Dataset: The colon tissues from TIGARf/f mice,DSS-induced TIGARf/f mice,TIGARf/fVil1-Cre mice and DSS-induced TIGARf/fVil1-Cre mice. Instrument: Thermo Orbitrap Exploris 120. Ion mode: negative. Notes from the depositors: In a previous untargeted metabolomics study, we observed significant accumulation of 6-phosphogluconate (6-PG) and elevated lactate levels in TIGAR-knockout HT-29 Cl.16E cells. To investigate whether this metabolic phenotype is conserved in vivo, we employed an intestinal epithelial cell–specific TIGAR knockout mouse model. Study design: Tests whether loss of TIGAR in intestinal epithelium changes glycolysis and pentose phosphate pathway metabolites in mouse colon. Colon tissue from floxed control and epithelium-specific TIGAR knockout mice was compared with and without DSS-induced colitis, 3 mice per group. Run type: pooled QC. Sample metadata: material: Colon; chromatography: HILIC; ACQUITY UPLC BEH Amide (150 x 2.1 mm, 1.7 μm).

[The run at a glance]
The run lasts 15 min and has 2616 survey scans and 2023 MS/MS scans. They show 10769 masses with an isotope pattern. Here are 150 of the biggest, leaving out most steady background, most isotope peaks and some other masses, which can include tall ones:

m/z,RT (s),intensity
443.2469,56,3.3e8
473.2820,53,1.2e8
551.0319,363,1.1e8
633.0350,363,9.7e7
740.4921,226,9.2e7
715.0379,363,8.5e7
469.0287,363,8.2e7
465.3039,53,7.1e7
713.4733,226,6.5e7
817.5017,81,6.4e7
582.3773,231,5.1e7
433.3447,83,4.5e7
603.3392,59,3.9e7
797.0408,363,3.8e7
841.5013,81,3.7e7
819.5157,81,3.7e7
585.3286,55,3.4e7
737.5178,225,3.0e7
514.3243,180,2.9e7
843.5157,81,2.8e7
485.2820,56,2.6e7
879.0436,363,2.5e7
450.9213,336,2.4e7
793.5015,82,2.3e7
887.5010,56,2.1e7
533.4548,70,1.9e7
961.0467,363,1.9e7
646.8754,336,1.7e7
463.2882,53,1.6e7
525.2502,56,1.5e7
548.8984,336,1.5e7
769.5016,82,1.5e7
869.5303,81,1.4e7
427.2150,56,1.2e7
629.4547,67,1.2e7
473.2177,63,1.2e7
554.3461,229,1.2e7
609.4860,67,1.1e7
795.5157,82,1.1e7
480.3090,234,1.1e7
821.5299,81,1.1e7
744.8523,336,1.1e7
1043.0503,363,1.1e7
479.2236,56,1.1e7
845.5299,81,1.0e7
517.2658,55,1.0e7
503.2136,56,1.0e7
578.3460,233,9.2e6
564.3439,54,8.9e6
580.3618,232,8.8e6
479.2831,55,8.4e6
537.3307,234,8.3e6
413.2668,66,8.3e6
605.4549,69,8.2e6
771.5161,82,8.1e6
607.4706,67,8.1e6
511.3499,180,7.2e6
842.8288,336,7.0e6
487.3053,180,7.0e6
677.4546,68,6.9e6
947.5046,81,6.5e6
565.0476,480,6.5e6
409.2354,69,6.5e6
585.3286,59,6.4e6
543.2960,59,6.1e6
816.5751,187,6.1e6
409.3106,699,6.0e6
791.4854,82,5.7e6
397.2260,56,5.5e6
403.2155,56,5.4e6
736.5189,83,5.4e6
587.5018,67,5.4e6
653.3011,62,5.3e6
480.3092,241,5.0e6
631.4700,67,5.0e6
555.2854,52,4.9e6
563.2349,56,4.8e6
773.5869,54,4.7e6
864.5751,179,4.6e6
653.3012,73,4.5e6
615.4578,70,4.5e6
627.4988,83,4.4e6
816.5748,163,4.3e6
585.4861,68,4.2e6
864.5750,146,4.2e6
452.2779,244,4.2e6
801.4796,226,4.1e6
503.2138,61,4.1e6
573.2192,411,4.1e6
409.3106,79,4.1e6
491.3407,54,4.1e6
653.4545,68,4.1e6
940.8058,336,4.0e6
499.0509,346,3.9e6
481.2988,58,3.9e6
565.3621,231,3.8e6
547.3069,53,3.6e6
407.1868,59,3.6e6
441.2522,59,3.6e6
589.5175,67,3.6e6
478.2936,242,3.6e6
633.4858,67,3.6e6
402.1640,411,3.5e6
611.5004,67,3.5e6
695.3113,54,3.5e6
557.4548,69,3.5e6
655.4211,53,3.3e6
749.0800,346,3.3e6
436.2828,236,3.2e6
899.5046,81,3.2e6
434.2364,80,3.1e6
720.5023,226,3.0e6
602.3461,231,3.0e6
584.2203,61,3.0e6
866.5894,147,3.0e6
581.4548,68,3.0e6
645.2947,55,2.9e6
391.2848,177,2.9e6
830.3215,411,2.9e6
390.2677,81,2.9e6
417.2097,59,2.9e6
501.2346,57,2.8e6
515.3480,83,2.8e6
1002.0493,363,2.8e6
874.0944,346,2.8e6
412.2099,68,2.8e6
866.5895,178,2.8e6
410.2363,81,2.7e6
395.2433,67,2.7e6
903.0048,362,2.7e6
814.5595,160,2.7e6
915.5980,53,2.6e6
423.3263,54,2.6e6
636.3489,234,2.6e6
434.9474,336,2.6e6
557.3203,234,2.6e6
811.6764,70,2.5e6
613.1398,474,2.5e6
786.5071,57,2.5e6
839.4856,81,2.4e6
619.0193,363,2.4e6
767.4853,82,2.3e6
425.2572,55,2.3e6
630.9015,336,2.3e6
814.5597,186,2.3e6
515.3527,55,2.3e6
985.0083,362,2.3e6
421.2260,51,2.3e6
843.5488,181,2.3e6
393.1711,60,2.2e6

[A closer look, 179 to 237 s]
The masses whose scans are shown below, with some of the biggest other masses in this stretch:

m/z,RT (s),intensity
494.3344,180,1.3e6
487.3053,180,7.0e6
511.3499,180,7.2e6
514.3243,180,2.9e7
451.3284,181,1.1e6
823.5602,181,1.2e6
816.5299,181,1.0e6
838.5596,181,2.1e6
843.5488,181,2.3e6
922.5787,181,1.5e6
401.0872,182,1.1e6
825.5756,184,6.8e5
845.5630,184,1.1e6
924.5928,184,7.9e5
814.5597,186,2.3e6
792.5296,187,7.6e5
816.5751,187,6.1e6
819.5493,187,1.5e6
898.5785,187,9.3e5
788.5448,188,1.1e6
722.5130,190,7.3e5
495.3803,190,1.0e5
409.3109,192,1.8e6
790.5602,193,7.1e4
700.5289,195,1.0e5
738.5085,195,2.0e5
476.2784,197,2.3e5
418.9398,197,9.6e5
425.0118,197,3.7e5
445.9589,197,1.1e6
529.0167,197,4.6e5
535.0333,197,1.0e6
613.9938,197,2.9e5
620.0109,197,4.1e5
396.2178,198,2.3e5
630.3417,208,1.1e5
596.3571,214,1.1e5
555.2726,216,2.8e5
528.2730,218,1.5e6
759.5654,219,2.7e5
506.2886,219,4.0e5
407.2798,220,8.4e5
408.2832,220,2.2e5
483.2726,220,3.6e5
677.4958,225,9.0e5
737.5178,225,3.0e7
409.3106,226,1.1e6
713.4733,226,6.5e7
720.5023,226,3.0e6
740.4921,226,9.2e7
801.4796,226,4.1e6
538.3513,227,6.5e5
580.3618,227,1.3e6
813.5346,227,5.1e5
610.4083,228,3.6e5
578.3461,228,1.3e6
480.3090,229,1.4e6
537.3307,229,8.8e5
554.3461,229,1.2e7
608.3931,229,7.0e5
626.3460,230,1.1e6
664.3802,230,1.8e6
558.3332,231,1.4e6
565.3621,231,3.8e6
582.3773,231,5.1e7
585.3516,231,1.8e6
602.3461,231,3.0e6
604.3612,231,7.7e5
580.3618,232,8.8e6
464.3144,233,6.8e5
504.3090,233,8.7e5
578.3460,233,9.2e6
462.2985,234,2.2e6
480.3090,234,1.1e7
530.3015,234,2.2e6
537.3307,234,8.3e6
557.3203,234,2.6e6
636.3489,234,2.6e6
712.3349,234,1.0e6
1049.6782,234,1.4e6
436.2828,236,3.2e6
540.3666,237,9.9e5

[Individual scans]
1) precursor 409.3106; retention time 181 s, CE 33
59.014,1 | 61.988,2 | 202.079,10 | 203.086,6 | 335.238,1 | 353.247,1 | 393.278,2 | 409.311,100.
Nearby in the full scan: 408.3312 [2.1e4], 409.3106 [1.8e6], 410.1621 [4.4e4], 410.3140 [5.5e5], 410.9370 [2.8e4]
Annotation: Ion formula probably C28H41O2-.

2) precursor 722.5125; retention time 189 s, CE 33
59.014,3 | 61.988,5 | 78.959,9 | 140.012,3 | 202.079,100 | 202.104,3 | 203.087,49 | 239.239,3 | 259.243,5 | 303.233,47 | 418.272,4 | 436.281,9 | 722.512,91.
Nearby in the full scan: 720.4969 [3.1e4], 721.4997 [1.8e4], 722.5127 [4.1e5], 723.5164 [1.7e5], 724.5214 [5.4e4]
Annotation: Ion C41H73NO7P-, likely [M-H]- of C41H74NO7P; structure open. Likely class: Glycerophospholipids.
Assigned peaks:
  78.959 = O3P-
  259.243 = C19H31-
  303.233 = C20H31O2-
  418.272 = C21H41NO5P-
  722.512 = C41H73NO7P- precursor

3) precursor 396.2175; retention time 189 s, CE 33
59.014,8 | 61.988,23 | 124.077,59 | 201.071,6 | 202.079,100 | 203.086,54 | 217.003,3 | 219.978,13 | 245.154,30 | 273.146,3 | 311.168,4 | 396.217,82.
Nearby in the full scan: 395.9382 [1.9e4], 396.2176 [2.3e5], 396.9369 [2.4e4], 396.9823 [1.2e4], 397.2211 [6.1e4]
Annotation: Precursor ion composition C24H30NO4-; no structure assigned.
Assigned peaks:
  59.014 = C2H3O2-
  124.077 = C7H10NO-
  245.154 = C16H21O2-
  396.217 = C24H30NO4- precursor

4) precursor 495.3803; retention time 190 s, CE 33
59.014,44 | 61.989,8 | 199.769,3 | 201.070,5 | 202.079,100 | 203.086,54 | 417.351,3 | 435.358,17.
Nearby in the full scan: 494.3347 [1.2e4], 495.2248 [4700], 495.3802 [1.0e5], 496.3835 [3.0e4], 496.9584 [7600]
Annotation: Neutral losses: C2H4O2 to 435.358. By mass alone: 59.014 C2H3O2-.

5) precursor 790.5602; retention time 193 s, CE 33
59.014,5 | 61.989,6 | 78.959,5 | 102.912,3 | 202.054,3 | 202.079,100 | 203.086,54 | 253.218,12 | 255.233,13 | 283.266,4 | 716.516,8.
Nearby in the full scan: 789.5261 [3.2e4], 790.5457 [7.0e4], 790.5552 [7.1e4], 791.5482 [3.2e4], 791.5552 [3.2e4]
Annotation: The ion is C42H81NO10P-. Likely class: Glycerophospholipids.
Assigned peaks:
  59.014 = C2H3O2-
  78.959 = O3P-
  253.218 = C16H29O2-
  255.233 = C16H31O2-

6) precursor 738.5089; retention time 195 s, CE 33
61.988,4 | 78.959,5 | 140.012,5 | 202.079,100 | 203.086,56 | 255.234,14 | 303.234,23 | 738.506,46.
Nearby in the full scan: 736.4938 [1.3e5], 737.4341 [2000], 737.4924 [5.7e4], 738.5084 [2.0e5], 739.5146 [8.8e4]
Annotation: PE 16:0_20:4, C41H74NO8P, [M-H]-; phosphatidylethanolamine by its class-specific fragments. Double-bond positions are not determined.
Assigned peaks:
  78.959 = O3P-
  140.012 = C2H7NO4P-
  255.234 = C16H31O2-
  303.234 = C20H31O2-
  738.506 = C41H73NO8P- precursor

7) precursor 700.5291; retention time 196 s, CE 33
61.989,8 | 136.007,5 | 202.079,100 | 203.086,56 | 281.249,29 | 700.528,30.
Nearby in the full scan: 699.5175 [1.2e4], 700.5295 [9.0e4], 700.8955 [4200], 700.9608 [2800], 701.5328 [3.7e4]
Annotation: Ion C39H75NO7P-; neutral C39H76NO7P, RDBE 3; structure open.
Assigned peaks:
  281.249 = C18H33O2-
  700.528 = C39H75NO7P- precursor

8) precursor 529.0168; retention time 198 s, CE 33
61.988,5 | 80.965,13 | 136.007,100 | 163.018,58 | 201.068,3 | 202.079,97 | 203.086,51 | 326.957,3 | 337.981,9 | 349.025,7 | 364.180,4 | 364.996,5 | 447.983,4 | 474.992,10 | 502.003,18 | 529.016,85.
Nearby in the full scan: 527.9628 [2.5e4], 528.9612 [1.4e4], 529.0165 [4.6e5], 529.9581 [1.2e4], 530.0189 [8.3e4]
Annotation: Candidate ion formulas, none certain: C15H18N2O15PS-, score 0.11.

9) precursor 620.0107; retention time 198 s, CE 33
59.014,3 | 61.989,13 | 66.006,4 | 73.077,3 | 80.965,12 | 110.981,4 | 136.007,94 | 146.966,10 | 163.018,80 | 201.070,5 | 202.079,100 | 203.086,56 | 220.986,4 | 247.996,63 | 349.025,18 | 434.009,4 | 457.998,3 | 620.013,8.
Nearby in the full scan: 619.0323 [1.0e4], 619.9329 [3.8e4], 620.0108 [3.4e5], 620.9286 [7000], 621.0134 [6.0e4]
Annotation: Unassigned.

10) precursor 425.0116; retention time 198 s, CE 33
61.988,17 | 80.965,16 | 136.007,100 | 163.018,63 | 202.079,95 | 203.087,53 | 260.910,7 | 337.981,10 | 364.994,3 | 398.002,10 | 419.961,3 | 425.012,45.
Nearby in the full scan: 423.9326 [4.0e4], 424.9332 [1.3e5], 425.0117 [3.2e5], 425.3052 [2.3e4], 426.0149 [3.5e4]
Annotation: Candidate ion formulas, none certain: C16H13N2O8S2-, score 0.90. If C16H13N2O8S2-: assigned ions: 337.981 C13H8NO6S2-, 136.007 C3H6NO3S-, 80.965 HO3S-.

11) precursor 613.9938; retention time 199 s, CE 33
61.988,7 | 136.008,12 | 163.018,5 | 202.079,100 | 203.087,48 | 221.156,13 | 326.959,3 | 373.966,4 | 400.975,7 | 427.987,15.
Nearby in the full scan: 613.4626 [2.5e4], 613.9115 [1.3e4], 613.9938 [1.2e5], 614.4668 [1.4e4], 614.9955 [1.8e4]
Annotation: Candidate ion formulas, none certain: C20H13N3O18P-, score 0.33.

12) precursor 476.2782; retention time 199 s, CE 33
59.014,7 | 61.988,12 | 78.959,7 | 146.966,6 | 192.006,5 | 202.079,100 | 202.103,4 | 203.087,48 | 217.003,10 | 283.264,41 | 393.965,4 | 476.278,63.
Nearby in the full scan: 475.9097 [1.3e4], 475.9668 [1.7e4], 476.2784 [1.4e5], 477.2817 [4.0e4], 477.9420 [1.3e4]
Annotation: Ion formula probably C23H43NO7P-.
Assigned peaks:
  59.014 = C2H3O2-
  78.959 = O3P-
  192.006 = C5H7NO5P-
  283.264 = C18H35O2-
  476.278 = C23H43NO7P- precursor

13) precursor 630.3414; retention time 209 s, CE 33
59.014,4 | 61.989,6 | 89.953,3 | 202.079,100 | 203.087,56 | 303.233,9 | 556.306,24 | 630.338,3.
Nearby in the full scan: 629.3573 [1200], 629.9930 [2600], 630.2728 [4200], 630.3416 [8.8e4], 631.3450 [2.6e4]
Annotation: The ion is best explained as C31H53NO10P-.
Assigned peaks:
  303.233 = C20H31O2-
  556.306 = C28H47NO8P- (loss of C3H6O2)
  630.338 = C31H53NO10P- precursor

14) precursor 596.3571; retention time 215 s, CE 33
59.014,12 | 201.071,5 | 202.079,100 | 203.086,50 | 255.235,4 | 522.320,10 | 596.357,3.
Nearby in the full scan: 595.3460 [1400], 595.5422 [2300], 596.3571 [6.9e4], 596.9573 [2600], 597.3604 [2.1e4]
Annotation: Ion formula probably C28H55NO10P-.
Assigned peaks:
  59.014 = C2H3O2-
  522.320 = C25H49NO8P- (loss of C3H6O2)
  596.357 = C28H55NO10P- precursor

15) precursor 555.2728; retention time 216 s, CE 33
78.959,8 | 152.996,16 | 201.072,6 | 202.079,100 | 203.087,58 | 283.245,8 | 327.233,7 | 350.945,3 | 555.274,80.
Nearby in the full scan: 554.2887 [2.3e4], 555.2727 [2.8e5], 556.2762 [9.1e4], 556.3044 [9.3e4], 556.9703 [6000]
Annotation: Ion formula probably C28H44O9P-. This spectrum alone may not be enough to confirm it.
Assigned peaks:
  78.959 = O3P-
  152.996 = C3H6O5P-
  327.233 = C22H31O2-
  555.274 = C28H44O9P- precursor

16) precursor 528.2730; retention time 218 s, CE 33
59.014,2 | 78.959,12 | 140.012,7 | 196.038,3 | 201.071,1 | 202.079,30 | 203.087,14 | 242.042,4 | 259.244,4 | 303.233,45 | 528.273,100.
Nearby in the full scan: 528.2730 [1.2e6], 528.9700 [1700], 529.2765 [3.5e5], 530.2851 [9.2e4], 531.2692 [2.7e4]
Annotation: Ion C26H43NO8P-, likely [M-H]- of C26H44NO8P; structure open. Likely class: Glycerophospholipids.
Assigned peaks:
  59.014 = C2H3O2-
  78.959 = O3P-
  140.012 = C2H7NO4P-
  196.038 = C5H11NO5P-
  259.244 = C19H31-
  303.233 = C20H31O2-
  528.273 = C26H43NO8P- precursor
Chance of each structure for C26H44NO8P [M-H]-:
  CCCCCC=CCC=CCC=CCC=CCCCC(=O)OC(COC=O)COP(=O)(O)OCCN (in silico): 0.12
  CCCCCC=CCC=CCC=CCC=CCCCC(=O)OCC(COP(=O)(O)OCCN)OC=O (in silico): 0.06
  not listed: 0.82

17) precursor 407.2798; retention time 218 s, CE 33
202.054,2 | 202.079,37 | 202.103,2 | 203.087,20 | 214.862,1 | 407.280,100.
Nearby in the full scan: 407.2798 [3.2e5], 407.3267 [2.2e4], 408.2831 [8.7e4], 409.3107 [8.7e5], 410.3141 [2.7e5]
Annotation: The ion is C24H39O5-.

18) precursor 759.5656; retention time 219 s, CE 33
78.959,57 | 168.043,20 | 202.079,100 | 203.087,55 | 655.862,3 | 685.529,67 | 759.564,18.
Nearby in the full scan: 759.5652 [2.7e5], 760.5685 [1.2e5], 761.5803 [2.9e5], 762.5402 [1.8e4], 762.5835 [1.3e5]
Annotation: The ion is C41H80N2O8P-. Likely class: Sphingolipids.
Assigned peaks:
  78.959 = O3P-
  168.043 = C4H11NO4P-
  685.529 = C38H74N2O6P- (loss of C3H6O2)
  759.564 = C41H80N2O8P- precursor

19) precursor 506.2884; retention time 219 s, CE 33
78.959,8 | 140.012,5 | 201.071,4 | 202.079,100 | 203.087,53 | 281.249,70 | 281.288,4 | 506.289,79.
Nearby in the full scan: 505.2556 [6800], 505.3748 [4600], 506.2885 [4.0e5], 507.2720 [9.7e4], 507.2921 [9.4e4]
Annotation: Ion C24H45NO8P-, likely [M-H]- of C24H46NO8P; structure open. Likely class: Glycerophospholipids.
Assigned peaks:
  78.959 = O3P-
  140.012 = C2H7NO4P-
  281.249 = C18H33O2-
  506.289 = C24H45NO8P- precursor
Chance of each structure for C24H46NO8P [M-H]-:
  CCCCCCCCC=CCCCCCCCC(=O)OCC(COP(=O)(O)OCCN)OC=O (in silico): 0.09
  CCCCCCCCC=CCCCCCCCC(=O)OC(COC=O)COP(=O)(O)OCCN (in silico): 0.08
  not listed: 0.83

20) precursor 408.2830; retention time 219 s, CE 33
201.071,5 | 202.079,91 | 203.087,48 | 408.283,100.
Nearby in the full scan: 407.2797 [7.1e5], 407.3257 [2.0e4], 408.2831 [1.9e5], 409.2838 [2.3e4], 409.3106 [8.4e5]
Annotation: The ion is C24H39O5-. What was isolated is the M+1 isotope of that ion.

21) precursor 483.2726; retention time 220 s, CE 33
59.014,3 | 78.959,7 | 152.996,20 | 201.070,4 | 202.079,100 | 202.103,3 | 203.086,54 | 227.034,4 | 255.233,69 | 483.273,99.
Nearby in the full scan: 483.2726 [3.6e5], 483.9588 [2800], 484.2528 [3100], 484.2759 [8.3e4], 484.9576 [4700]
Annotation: Likely the lipid LPG 16:0 (C22H45O9P, [M-H]-).
Assigned peaks:
  78.959 = O3P-
  152.996 = C3H6O5P-
  255.233 = C16H31O2-
  483.273 = C22H44O9P- precursor

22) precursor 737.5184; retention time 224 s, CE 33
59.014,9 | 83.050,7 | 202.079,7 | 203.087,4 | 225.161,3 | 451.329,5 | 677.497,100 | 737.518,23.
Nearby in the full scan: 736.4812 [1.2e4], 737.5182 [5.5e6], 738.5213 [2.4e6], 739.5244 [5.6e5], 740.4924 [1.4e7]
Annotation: Neutral losses: C2H4O2 to 677.497. By mass alone: 83.050 C5H7O-, 59.014 C2H3O2-.

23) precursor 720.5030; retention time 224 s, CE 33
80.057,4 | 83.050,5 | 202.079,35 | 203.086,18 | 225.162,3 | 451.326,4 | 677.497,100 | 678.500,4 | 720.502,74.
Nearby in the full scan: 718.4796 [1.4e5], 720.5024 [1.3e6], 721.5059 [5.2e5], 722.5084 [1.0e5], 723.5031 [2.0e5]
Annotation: Neutral losses: HNCO to 677.497. By mass alone: 83.050 C5H7O-.

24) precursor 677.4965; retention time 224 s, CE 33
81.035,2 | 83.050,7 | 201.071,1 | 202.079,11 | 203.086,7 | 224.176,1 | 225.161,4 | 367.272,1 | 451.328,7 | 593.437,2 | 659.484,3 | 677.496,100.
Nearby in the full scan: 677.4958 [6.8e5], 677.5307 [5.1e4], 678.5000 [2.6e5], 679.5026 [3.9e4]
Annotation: By mass alone: 83.050 C5H7O-, 81.035 C5H5O-.

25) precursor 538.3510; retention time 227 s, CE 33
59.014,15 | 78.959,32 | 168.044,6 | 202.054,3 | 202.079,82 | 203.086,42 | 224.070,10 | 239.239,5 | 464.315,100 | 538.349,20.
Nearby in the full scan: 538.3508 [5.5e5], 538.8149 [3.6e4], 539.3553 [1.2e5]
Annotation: Ion formula probably C26H53NO8P-.
Assigned peaks:
  59.014 = C2H3O2-
  78.959 = O3P-
  168.044 = C4H11NO4P-
  224.070 = C7H15NO5P-
  239.239 = C16H31O-
  464.315 = C23H47NO6P- (loss of C3H6O2)
  538.349 = C26H53NO8P- precursor

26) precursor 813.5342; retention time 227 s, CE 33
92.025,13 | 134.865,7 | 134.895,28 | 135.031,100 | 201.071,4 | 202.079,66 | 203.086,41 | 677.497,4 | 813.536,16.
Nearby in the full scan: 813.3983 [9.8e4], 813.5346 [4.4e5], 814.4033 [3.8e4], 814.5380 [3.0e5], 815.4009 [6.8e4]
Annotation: By mass alone: 135.031 C5H3N4O-, 92.025 C4H2N3-.

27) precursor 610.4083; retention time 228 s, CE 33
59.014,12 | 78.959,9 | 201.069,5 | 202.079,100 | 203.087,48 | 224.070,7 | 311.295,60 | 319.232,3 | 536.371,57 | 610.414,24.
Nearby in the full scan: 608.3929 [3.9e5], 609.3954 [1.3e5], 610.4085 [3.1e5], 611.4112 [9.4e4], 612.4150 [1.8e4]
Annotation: Ion formula probably C30H61NO9P-.
Assigned peaks:
  59.014 = C2H3O2-
  78.959 = O3P-
  224.070 = C7H15NO5P-
  311.295 = C20H39O2-
  536.371 = C27H55NO7P- (loss of C3H6O2)
  610.414 = C30H61NO9P- precursor

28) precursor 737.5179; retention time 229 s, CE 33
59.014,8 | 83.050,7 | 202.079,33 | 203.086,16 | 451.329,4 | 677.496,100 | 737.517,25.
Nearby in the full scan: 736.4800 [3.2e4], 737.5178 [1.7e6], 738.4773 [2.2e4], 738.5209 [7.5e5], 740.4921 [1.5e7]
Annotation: Neutral losses: C2H4O2 to 677.496. By mass alone: 83.050 C5H7O-, 59.014 C2H3O2-.

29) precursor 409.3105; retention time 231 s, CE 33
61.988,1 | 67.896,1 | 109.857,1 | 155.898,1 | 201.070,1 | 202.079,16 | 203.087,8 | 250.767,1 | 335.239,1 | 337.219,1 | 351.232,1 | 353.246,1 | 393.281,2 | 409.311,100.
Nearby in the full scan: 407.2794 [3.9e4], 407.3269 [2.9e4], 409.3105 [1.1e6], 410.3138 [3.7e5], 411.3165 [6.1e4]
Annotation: Ion C28H41O2-, likely [M-H]- of C28H42O2; structure open.

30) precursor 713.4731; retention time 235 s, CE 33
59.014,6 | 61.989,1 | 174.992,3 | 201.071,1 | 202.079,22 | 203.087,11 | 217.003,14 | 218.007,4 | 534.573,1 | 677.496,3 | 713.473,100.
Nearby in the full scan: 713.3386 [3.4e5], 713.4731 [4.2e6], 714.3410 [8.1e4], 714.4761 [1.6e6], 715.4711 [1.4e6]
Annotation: Neutral losses: HCl to 677.496. By mass alone: 59.014 C2H3O2-.

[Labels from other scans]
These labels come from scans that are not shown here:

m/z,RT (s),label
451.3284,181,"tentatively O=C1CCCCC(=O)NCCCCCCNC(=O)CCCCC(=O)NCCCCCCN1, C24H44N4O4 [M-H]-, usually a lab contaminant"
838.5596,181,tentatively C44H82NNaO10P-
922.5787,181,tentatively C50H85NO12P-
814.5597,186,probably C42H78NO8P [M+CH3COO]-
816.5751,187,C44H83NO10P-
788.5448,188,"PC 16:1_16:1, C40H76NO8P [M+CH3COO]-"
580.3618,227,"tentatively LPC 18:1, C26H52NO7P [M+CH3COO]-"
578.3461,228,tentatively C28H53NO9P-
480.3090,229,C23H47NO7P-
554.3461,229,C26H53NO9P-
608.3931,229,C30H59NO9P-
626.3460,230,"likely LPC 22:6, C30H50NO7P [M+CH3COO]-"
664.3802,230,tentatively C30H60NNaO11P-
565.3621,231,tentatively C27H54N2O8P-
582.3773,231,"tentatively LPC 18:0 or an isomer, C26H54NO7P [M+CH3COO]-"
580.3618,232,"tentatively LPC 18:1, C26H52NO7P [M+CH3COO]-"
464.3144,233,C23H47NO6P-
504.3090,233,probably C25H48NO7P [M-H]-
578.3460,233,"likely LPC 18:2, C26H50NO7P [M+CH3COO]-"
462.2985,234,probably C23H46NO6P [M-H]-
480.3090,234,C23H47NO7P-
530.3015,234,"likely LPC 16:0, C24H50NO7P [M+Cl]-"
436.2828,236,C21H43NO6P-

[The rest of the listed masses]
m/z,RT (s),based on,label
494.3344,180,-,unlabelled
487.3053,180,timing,"probably [M+Cl]- of the molecule that gives 451.3284 (tentatively O=C1CCCCC(=O)NCCCCCCNC(=O)CCCCC(=O)NCCCCCCN1), usually a lab contaminant"
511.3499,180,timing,"probably [M+CH3COO]- of the molecule that gives 451.3284 (tentatively O=C1CCCCC(=O)NCCCCCCNC(=O)CCCCC(=O)NCCCCCCN1), usually a lab contaminant"
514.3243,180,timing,"probably [M+NO3]- of the molecule that gives 451.3284 (tentatively O=C1CCCCC(=O)NCCCCCCNC(=O)CCCCC(=O)NCCCCCCN1), usually a lab contaminant"
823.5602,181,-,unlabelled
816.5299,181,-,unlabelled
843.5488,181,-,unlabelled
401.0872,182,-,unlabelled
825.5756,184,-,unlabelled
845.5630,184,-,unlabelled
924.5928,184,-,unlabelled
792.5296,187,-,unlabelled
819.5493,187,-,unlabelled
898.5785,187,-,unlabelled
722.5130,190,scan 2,probably C41H74NO7P [M-H]-
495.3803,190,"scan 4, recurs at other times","unlabelled (perhaps background, or a peak's tail)"
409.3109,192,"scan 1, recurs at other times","tentatively C28H41O2- (perhaps background, or a peak's tail)"
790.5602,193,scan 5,C42H81NO10P-
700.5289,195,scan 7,C39H75NO7P-
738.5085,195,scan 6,"PE 16:0_20:4, C41H74NO8P [M-H]-"
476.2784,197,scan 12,tentatively C23H43NO7P-
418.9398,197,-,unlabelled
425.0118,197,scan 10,unlabelled
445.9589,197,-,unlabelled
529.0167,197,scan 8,unlabelled
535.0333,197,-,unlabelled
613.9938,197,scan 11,unlabelled
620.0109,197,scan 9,unlabelled
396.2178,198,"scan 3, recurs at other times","C24H30NO4- (perhaps background, or a peak's tail)"
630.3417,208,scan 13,C31H53NO10P-
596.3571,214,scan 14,tentatively C28H55NO10P-
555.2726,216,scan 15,tentatively C28H44O9P-
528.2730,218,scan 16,probably C26H44NO8P [M-H]-
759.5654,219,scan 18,C41H80N2O8P-
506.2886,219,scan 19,probably C24H46NO8P [M-H]-
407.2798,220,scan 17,probably C24H39O5-
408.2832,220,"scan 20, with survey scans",probably an isotope peak of 407.2798
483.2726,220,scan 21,"likely LPG 16:0, C22H45O9P [M-H]-"
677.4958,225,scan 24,unlabelled
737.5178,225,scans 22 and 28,unlabelled
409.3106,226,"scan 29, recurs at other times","probably C28H42O2 [M-H]- (perhaps background, or a peak's tail)"
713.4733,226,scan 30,unlabelled
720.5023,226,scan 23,unlabelled
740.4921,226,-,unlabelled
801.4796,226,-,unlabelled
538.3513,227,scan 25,tentatively C26H53NO8P-
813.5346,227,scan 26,unlabelled
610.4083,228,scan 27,tentatively C30H61NO9P-
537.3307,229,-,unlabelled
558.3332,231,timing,probably [M+Cl]- of the molecule that gives 582.3773 (tentatively LPC 18:0 or an isomer)
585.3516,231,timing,probably [M+NO3]- of the molecule that gives 582.3773 (tentatively LPC 18:0 or an isomer)
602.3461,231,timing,probably [M-H+CH3COONa]- of the molecule that gives 580.3618 (tentatively LPC 18:1)
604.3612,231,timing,probably [M-H+CH3COONa]- of the molecule that gives 582.3773 (tentatively LPC 18:0 or an isomer)
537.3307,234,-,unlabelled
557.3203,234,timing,probably [M+NO3]- of the molecule that gives 530.3015 (likely LPC 16:0)
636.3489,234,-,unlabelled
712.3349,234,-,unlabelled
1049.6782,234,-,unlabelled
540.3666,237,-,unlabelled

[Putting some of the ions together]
- At 181 s, 4 masses probably come from one molecule, tentatively O=C1CCCCC(=O)NCCCCCCNC(=O)CCCCC(=O)NCCCCCCN1 (C24H44N4O4), usually a lab contaminant: 451.3284 [M-H]-, 511.3499 [M+CH3COO]-, 487.3053 [M+Cl]- and 514.3243 [M+NO3]-.
- At 231 s, 4 masses probably come from one molecule, tentatively LPC 18:0 or an isomer (C26H54NO7P): 582.3773 [M+CH3COO]-, 558.3332 [M+Cl]-, 585.3516 [M+NO3]- and 604.3612 [M-H+CH3COONa]-.
- At 232 s, 2 masses probably come from one molecule, tentatively LPC 18:1 (C26H52NO7P): 580.3618 [M+CH3COO]- and 602.3461 [M-H+CH3COONa]-.
- At 234 s, 2 masses probably come from one molecule, likely LPC 16:0 (C24H50NO7P): 530.3015 [M+Cl]- and 557.3203 [M+NO3]-.